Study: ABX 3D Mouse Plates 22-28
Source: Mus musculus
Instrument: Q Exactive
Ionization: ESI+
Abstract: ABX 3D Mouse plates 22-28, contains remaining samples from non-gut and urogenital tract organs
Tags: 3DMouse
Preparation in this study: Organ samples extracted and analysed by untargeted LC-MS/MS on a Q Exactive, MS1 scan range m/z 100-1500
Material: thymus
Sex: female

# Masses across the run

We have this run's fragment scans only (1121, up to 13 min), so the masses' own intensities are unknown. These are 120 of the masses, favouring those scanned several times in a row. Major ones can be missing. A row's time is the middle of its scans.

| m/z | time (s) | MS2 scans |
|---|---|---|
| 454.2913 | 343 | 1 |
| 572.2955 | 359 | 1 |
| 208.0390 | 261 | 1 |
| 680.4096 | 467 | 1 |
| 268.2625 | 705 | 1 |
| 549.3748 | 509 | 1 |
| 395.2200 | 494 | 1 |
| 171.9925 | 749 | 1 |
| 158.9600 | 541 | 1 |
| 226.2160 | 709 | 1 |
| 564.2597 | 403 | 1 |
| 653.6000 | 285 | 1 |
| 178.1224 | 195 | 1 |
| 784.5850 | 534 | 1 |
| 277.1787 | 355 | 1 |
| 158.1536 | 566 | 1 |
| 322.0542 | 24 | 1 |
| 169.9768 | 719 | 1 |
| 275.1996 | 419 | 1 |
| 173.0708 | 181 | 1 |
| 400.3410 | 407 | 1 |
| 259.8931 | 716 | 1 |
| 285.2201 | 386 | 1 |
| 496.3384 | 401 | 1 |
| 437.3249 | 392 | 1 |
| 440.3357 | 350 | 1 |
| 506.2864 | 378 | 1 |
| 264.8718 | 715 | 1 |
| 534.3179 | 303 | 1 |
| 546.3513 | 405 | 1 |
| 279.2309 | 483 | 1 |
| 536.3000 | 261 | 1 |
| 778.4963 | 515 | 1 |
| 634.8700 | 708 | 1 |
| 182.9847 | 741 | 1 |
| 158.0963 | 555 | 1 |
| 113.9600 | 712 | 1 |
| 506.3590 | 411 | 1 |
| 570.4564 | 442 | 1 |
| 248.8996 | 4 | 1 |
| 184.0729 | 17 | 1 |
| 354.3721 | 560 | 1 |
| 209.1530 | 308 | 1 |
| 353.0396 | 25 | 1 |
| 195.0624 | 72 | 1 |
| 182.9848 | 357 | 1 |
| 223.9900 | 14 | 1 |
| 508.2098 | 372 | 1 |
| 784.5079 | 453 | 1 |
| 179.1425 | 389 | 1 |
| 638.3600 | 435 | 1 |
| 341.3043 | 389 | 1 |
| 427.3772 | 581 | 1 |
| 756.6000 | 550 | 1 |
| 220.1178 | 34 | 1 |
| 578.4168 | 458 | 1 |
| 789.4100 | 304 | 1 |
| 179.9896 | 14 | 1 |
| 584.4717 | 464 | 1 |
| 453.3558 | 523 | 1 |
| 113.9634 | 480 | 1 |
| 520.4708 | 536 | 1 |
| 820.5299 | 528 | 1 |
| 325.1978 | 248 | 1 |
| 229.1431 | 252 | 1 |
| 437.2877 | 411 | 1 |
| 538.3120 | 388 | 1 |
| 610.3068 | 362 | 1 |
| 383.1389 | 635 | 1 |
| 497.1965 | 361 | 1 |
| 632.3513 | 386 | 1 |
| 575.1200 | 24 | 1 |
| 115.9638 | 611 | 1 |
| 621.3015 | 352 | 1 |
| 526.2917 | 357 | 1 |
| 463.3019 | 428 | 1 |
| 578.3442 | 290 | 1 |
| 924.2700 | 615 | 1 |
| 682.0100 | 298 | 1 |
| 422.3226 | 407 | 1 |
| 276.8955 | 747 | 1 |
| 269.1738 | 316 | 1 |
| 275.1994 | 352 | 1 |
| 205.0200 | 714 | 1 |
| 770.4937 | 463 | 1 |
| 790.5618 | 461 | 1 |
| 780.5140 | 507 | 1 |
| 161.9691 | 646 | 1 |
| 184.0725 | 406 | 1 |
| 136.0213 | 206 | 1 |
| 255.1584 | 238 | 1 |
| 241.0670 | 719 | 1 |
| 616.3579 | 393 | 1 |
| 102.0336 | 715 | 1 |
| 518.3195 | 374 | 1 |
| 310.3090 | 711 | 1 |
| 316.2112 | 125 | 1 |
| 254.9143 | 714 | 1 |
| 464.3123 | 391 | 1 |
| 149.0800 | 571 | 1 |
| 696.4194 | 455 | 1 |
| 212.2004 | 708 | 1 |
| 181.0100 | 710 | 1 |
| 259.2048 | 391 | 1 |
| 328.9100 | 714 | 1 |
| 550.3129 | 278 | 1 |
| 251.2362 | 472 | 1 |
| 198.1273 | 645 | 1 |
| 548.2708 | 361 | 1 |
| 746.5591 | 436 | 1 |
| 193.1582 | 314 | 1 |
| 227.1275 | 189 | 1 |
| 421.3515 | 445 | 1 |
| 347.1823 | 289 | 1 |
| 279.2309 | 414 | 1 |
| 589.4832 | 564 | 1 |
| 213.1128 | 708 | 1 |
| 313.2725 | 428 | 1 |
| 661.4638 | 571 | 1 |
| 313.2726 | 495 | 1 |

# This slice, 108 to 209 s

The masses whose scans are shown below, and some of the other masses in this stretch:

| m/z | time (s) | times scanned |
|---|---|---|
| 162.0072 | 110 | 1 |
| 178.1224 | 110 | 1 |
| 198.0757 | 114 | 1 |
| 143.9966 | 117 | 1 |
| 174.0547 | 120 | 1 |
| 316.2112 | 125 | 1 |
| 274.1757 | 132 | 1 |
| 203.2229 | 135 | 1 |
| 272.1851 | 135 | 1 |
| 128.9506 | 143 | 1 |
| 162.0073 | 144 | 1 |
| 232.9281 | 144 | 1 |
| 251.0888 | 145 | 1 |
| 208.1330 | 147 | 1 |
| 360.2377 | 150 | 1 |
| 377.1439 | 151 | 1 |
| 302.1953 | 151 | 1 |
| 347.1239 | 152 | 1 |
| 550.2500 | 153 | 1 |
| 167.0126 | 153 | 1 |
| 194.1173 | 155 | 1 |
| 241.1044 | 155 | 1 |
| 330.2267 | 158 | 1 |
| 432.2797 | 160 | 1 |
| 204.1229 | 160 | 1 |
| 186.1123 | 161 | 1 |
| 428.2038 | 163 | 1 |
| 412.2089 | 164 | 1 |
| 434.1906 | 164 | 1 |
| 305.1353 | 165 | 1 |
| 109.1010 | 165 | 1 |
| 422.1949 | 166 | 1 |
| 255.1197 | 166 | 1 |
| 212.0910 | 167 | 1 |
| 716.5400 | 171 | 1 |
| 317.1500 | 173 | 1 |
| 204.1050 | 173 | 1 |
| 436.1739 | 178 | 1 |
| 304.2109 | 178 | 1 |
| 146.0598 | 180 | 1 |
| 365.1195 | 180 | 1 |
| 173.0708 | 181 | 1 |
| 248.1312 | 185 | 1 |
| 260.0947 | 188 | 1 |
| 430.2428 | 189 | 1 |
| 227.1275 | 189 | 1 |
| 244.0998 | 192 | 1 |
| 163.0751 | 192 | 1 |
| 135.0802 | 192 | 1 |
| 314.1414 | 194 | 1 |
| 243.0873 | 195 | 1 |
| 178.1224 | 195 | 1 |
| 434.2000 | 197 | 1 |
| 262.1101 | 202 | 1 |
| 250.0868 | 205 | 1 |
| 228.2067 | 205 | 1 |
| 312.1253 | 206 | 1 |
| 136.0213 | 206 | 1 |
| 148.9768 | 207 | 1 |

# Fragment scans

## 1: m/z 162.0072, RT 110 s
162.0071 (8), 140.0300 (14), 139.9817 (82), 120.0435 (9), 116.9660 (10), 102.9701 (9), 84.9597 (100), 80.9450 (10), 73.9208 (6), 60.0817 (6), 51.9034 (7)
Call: Reads as inorganic or metal-containing ion. (p = 0.80)

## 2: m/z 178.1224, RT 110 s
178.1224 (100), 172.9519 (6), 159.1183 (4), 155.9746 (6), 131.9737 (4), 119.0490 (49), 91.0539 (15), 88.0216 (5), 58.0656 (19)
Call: Ion formula C11H16NO+; adduct and structure open. (p = 1.00).
Chance of each structure for C11H16NO [M]+: (3-formylphenyl)methyl-trimethylazanium, C[N+](C)(C)Cc1cccc(C=O)c1 0.29 | (2-formylphenyl)methyl-trimethylazanium, C[N+](C)(C)Cc1ccccc1C=O 0.27 | trimethyl(phenacyl)azanium, C[N+](C)(C)CC(=O)c1ccccc1 0.16 | (4-formylphenyl)methyl-trimethylazanium, C[N+](C)(C)Cc1ccc(C=O)cc1 0.04 | none of these 0.24
Peaks: 58.0656 = C3H8N+ | 91.0539 = C7H7+ (loss of C4H9NO) | 119.0490 = C8H7O+ (loss of C3H9N) | 178.1224 = precursor

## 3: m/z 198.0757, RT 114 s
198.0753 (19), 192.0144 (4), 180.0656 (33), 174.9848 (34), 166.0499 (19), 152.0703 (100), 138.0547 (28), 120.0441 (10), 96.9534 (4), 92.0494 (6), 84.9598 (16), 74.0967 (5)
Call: Likely formula C9H11NO4 ([M+H]+, ion C9H12NO4+). (p = 0.93).
Peaks: 92.0494 = C6H6N+ | 120.0441 = C7H6NO+ (loss of C2H6O3) | 138.0547 = C7H8NO2+ (loss of C2H4O2) | 152.0703 = C8H10NO2+ (loss of CH2O2) | 166.0499 = C8H8NO3+ (loss of CH4O) | 180.0656 = C9H10NO3+ (loss of H2O) | 198.0753 = precursor

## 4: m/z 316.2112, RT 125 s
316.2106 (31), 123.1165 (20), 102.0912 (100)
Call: Likely formula C16H29NO5 ([M+H]+, ion C16H30NO5+). (p = 0.90). Class: Fatty Acyls.
Chance of each structure for C16H29NO5 [M+H]+: COC(=O)CCC(=O)OCCN1C(C)(C)CC(O)CC1(C)C 0.11 | CC1(C)CC(OC(=O)CCCC(=O)O)CC(C)(C)N1CCO (in silico) 0.03 | COC(=O)CCC(=O)OC1CC(C)(C)N(CCO)C(C)(C)C1 (in silico) 0.03 | none of these 0.83
Peaks: 102.0912 = C5H12NO+ | 123.1165 = C9H15+ | 316.2106 = precursor

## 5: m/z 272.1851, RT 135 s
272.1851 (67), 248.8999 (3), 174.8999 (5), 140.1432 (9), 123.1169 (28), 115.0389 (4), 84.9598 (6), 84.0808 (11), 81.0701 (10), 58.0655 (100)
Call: Likely formula C14H25NO4 ([M+H]+, ion C14H26NO4+). (p = 0.97).
Chance of each structure for C14H25NO4 [M+H]+: COC(=O)CCC(=O)OC1CC(C)(C)NC(C)(C)C1 0.25 | CC1(C)CC(OC(=O)CCCC(=O)O)CC(C)(C)N1 0.23 | CC(CC(=O)OC1CC(C)(C)NC(C)(C)C1)C(=O)O 0.04 | none of these 0.48
Peaks: 58.0655 = C3H8N+ | 81.0701 = C6H9+ | 84.0808 = C5H10N+ | 115.0389 = C5H7O3+ | 123.1169 = C9H15+ | 140.1432 = C9H18N+ | 272.1851 = precursor

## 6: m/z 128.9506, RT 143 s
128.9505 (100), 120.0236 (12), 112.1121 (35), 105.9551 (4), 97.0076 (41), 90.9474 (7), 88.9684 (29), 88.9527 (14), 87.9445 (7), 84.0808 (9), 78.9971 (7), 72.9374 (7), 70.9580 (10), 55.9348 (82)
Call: Reads as inorganic or metal-containing ion. (p = 0.80)

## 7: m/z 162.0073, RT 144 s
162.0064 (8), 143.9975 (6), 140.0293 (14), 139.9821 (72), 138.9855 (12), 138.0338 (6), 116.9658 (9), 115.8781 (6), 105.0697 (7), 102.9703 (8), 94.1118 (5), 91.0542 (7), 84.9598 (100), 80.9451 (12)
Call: Reads as inorganic or metal-containing ion. (p = 0.80)

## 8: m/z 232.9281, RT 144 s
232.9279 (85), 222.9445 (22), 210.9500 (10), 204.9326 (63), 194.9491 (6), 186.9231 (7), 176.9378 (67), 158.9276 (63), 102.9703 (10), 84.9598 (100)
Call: Reads as inorganic or metal-containing ion. (p = 0.80)

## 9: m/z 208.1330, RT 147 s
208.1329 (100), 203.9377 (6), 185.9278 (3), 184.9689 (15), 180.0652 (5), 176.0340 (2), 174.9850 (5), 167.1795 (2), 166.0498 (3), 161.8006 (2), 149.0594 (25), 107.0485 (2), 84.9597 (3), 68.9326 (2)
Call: Tentative composition C12H18NO2+.

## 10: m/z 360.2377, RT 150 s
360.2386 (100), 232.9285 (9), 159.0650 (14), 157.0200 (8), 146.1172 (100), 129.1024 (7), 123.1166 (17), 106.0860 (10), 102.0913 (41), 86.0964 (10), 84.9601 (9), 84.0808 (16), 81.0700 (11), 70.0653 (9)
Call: Likely formula C18H33NO6 ([M+H]+, ion C18H34NO6+). (p = 0.96).
Chance of each structure for C18H33NO6 [M+H]+: COC(=O)CCC(=O)OC1CC(C)(C)N(OCC(C)(C)O)C(C)(C)C1 0.04 | CC(C)(O)CON1C(C)(C)CC(OC(=O)CCCC(=O)O)CC1(C)C 0.03 | CC1(C)CC(O)CC(C)(C)N1CCOCCOC(=O)CCCC(=O)O (in silico) 0.03 | none of these 0.90
Peaks: 70.0653 = C4H8N+ | 81.0700 = C6H9+ | 84.0808 = C5H10N+ | 86.0964 = C5H12N+ | 102.0913 = C5H12NO+ | 106.0860 = C4H12NO2+ | 123.1166 = C9H15+ | 146.1172 = C7H16NO2+ | 159.0650 = C7H11O4+ | 360.2386 = precursor

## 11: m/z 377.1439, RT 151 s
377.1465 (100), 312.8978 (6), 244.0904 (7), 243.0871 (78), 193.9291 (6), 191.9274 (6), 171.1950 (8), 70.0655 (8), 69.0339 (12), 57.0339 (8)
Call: Likely Riboflavin, Cc1cc2nc3c(=O)[nH]c(=O)nc-3n(CC(O)C(O)C(O)CO)c2cc1C (C17H20N4O6, [M+H]+). (p = 0.86). Class: Pteridines and derivatives.
Chance of each structure for C17H20N4O6 [M+H]+: Riboflavin, Cc1cc2nc3c(=O)[nH]c(=O)nc-3n(CC(O)C(O)C(O)CO)c2cc1C 0.86 | none of these 0.14
Peaks: 57.0339 = C3H5O+ | 69.0339 = C4H5O+ | 70.0655 = C4H8N+ | 243.0871 = C12H11N4O2+ from *n1c2nc(=O)[nH]c(=O)c-2nc2cc(C)c(C)cc21 | 377.1465 = precursor

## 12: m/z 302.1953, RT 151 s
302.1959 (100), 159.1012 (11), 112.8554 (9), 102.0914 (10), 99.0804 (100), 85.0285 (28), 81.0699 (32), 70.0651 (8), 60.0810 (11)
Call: Likely formula C15H27NO5 ([M+H]+, ion C15H28NO5+). (p = 0.72).
Peaks: 60.0810 = C3H10N+ | 70.0651 = C4H8N+ | 81.0699 = C6H9+ | 85.0285 = C4H5O2+ | 99.0804 = C6H11O+ | 102.0914 = C5H12NO+ | 159.1012 = C8H15O3+ | 302.1959 = precursor

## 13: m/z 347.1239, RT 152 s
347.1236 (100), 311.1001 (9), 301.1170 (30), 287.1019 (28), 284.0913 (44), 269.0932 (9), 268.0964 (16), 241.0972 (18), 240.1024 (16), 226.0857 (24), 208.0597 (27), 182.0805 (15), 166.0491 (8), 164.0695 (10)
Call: Likely formula C17H18N2O6 ([M+H]+, ion C17H19N2O6+). (p = 0.76).
Peaks: 164.0695 = C9H10NO2+ | 166.0491 = C8H8NO3+ | 182.0805 = C9H12NO3+ | 208.0597 = C10H10NO4+ | 226.0857 = C14H12NO2+ | 240.1024 = C15H14NO2+ | 241.0972 = C14H13N2O2+ | 268.0964 = C16H14NO3+ (loss of CH5NO3) | 284.0913 = C16H14NO4+ (loss of CH5NO2) | 287.1019 = C15H15N2O4+ (loss of C2H4O2) | 301.1170 = C16H17N2O4+ (loss of CH2O2) | 347.1236 = precursor

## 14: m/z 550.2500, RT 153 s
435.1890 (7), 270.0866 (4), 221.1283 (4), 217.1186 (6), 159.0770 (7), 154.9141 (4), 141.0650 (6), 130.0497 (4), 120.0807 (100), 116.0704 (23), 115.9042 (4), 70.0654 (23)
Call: Likely formula C25H35N5O9 ([M+H]+, ion C25H36N5O9+). (p = 0.97).
Peaks: 70.0654 = C4H8N+ | 116.0704 = C5H10NO2+ | 120.0807 = C8H10N+ | 130.0497 = C5H8NO3+ | 141.0650 = C6H9N2O2+ | 159.0770 = C6H11N2O3+ | 217.1186 = C9H17N2O4+ | 221.1283 = C12H17N2O2+ | 270.0866 = C14H12N3O3+

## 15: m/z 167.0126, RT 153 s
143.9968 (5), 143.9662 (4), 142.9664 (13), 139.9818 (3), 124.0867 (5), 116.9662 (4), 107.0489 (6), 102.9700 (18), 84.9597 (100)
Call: Probably not a sample metabolite as such: calcium adduct ion, CaC5H7N2O2+. (p = 0.86)

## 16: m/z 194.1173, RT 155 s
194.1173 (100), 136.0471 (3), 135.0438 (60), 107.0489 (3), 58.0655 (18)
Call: Tentatively (4-carboxyphenyl)methyl-trimethylazanium, C[N+](C)(C)Cc1ccc(C(=O)O)cc1 (C11H16NO2, [M]+). (p = 0.58).
Chance of each structure for C11H16NO2 [M]+: (4-carboxyphenyl)methyl-trimethylazanium, C[N+](C)(C)Cc1ccc(C(=O)O)cc1 0.58 | (3-carboxyphenyl)methyl-trimethylazanium, C[N+](C)(C)Cc1cccc(C(=O)O)c1 0.06 | none of these 0.36
Peaks: 58.0655 = C3H8N+ | 107.0489 = C7H7O+ (loss of C4H9NO) | 135.0438 = C8H7O2+ (loss of C3H9N) | 194.1173 = precursor

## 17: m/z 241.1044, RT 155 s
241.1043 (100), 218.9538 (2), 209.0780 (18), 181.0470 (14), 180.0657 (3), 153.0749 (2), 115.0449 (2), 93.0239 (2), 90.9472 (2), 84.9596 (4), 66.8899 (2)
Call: Tentative composition C10H18NaO5+. A better scan would help confirm this. (p = 0.84).
Peaks: 153.0749 = C5H13O5+ (loss of C5H5Na) | 181.0470 = C7H10NaO4+ (loss of C3H8O) | 209.0780 = C9H14NaO4+ (loss of CH4O) | 241.1043 = precursor

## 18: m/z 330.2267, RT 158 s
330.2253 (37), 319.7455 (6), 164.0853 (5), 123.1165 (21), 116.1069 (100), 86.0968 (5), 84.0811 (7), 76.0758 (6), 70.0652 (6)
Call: Likely formula C17H31NO5 ([M+H]+, ion C17H32NO5+). (p = 0.94).
Chance of each structure for C17H31NO5 [M+H]+: COCCN1C(C)(C)CC(OC(=O)CCCC(=O)O)CC1(C)C (in silico) 0.09 | COCCN1C(C)(C)CC(OC(=O)CCC(=O)OC)CC1(C)C (in silico) 0.06 | none of these 0.85
Peaks: 70.0652 = C4H8N+ | 76.0758 = C3H10NO+ | 84.0811 = C5H10N+ | 86.0968 = C5H12N+ | 116.1069 = C6H14NO+ | 123.1165 = C9H15+ | 330.2253 = precursor

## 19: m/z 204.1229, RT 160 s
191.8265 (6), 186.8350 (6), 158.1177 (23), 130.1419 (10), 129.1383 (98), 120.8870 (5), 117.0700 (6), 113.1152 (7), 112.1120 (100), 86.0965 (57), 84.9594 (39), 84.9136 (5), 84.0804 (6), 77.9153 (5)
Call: Ion formula C9H18NO4+; adduct and structure open. (p = 0.93).
Peaks: 84.0804 = C5H10N+ | 86.0965 = C5H12N+ | 112.1120 = C7H14N+ (loss of C2H4O4) | 158.1177 = C8H16NO2+ (loss of CH2O2)

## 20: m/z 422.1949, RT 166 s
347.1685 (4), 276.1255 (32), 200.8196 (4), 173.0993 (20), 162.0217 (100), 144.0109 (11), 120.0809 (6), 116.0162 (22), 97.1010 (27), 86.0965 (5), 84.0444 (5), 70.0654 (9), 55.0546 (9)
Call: Likely formula C17H31N3O7S ([M+H]+, ion C17H32N3O7S+). (p = 0.89).
Chance of each structure for C17H31N3O7S [M+H]+: CCCCC(CCO)SCC(NC(=O)CCC(N)C(=O)O)C(=O)NCC(=O)O (in silico) 0.10 | CCCC(C)(CCO)SCC(NC(=O)CCC(N)C(=O)O)C(=O)NCC(=O)O 0.08 | CCCCCC(CO)SCC(NC(=O)CCC(N)C(=O)O)C(=O)NCC(=O)O (in silico) 0.06 | CCCCCC(O)CSCC(NC(=O)CCC(N)C(=O)O)C(=O)NCC(=O)O (in silico) 0.05 | none of these 0.71
Peaks: 55.0546 = C4H7+ | 70.0654 = C4H8N+ | 84.0444 = C4H6NO+ | 86.0965 = C5H12N+ | 97.1010 = C7H13+ | 116.0162 = C4H6NOS+ | 120.0809 = C8H10N+ | 144.0109 = C5H6NO2S+ | 162.0217 = C5H8NO3S+ | 173.0993 = C9H17OS+ | 276.1255 = C12H22NO4S+

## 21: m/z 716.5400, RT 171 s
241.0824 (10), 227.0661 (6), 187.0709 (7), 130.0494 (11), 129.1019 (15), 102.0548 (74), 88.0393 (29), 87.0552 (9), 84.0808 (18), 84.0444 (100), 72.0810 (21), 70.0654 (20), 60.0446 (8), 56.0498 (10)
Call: Fragments with one fitting formula: 130.0494 C5H8NO3+, 129.1019 C6H13N2O+, 102.0548 C4H8NO2+, 88.0393 C3H6NO2+, 87.0552 C3H7N2O+, 84.0808 C5H10N+, 84.0444 C4H6NO+, 72.0810 C4H10N+, 70.0654 C4H8N+, 60.0446 C2H6NO+, 56.0498 C3H6N+. Commonly read as 84.0808 (lysine or pipecolate immonium), 84.0444 (glutamate or glutamine fragment), 70.0654 (proline immonium), though other structures fit.

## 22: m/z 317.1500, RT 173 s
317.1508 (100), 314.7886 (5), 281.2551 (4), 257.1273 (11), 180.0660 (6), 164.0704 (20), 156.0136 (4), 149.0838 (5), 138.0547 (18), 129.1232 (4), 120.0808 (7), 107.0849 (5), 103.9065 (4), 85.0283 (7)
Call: Fragments with one fitting formula: 138.0547 C7H8NO2+, 120.0808 C8H10N+, 107.0849 C8H11+, 85.0283 C4H5O2+. Commonly read as 120.0808 (phenylalanine immonium), though other structures fit. Tentative formulas, best first: C17H21N2O4+, score 0.10.

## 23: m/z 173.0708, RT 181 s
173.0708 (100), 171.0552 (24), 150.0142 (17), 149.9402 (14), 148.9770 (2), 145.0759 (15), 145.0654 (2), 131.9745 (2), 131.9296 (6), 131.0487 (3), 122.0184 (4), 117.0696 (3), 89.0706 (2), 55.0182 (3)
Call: Ion formula C10H9N2O+; adduct and structure open.

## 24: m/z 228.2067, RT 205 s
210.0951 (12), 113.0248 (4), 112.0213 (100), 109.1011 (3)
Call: Tentative composition C12H26N3O+. A better scan would help confirm this. Much of the strong signal is not assigned to this ion.

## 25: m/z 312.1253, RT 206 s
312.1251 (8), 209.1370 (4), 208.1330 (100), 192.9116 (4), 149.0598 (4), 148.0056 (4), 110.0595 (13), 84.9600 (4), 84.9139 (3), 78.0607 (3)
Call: Tentative formulas, best first: C15H22NO4S+, score 0.72. The first would be C15H21NO4S as [M+H]+. Under C15H22NO4S+: fragments: 208.1330 C12H18NO2+, 149.0598 C9H9O2+, 110.0595 C6H8NO+.

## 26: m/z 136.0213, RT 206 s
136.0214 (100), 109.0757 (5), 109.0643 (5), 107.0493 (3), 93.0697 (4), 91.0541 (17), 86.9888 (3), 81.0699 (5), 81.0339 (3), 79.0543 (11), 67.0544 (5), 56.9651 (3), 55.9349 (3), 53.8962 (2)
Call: Reads as inorganic or metal-containing ion. A better scan would help confirm this. (p = 0.78)

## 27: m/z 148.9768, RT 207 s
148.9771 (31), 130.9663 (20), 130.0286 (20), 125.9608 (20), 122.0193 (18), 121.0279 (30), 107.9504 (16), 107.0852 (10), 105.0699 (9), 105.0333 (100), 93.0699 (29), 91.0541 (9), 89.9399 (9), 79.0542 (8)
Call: Probably not a sample metabolite as such: iron adduct ion, FeC2H7NO3+. A better scan would help confirm this. (p = 0.95)

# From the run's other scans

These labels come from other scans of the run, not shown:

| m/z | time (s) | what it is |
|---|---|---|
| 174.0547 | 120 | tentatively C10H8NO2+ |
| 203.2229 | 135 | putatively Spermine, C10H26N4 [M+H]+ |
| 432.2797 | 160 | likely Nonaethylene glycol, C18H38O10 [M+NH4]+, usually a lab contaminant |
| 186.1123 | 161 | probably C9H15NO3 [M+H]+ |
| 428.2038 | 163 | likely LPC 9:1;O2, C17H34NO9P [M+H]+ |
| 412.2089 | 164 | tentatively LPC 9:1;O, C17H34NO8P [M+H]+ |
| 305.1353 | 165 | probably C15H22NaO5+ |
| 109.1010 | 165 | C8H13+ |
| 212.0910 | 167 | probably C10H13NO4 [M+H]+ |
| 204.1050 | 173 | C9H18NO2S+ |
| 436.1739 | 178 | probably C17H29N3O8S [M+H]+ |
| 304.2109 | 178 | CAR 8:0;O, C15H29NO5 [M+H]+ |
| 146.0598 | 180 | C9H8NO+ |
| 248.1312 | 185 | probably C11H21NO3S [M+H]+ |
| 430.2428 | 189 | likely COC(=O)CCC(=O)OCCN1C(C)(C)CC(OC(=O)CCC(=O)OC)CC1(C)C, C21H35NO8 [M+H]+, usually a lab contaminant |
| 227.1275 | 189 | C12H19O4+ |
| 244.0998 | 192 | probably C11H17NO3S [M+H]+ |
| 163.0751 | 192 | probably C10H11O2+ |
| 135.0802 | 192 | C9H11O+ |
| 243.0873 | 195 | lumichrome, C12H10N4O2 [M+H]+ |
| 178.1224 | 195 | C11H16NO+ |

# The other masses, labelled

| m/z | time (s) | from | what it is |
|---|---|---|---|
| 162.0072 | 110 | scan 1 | probably an inorganic or metal-containing ion |
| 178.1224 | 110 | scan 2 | C11H16NO+ |
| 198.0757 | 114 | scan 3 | probably C9H11NO4 [M+H]+ |
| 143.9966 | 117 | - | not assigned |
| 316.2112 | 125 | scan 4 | probably C16H29NO5 [M+H]+ |
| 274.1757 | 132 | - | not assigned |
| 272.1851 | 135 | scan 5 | probably C14H25NO4 [M+H]+ |
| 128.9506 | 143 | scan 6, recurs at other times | probably an inorganic or metal-containing ion (perhaps background, or a peak's tail) |
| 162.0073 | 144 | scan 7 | probably an inorganic or metal-containing ion |
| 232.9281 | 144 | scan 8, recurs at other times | probably an inorganic or metal-containing ion (perhaps background, or a peak's tail) |
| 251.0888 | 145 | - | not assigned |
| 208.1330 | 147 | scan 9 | tentatively C12H18NO2+ |
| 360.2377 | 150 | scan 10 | probably C18H33NO6 [M+H]+ |
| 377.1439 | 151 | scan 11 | likely Riboflavin, C17H20N4O6 [M+H]+ |
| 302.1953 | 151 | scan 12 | probably C15H27NO5 [M+H]+ |
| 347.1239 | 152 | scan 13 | probably C17H18N2O6 [M+H]+ |
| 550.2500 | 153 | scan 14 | probably C25H35N5O9 [M+H]+ |
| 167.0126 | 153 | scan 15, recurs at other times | probably a calcium adduct ion (perhaps background, or a peak's tail) |
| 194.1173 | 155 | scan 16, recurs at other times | tentatively (4-carboxyphenyl)methyl-trimethylazanium, C11H16NO2 [M]+, usually a lab contaminant (perhaps background, or a peak's tail) |
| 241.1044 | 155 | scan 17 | tentatively C10H18NaO5+ |
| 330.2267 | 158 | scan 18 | probably C17H31NO5 [M+H]+ |
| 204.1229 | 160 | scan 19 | C9H18NO4+ |
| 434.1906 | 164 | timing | probably [M+Na]+ of the molecule that gives 412.2089 (tentatively LPC 9:1;O) |
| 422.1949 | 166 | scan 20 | probably C17H31N3O7S [M+H]+ |
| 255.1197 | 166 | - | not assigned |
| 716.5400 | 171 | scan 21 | not assigned |
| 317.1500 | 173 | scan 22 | not assigned |
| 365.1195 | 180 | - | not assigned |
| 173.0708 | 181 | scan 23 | probably C10H9N2O+ |
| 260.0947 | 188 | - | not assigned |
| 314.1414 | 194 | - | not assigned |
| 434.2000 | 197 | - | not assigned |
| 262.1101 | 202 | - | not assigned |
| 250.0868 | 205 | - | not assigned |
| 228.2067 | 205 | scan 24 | tentatively C12H26N3O+ (the spectrum may be mixed) |
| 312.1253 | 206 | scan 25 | not assigned |
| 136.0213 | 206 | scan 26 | probably an inorganic or metal-containing ion |
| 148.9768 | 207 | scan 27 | probably an iron adduct ion |

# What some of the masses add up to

- At 164 s, 2 masses probably come from one molecule, tentatively LPC 9:1;O (C17H34NO8P): 412.2089 [M+H]+ and 434.1906 [M+Na]+.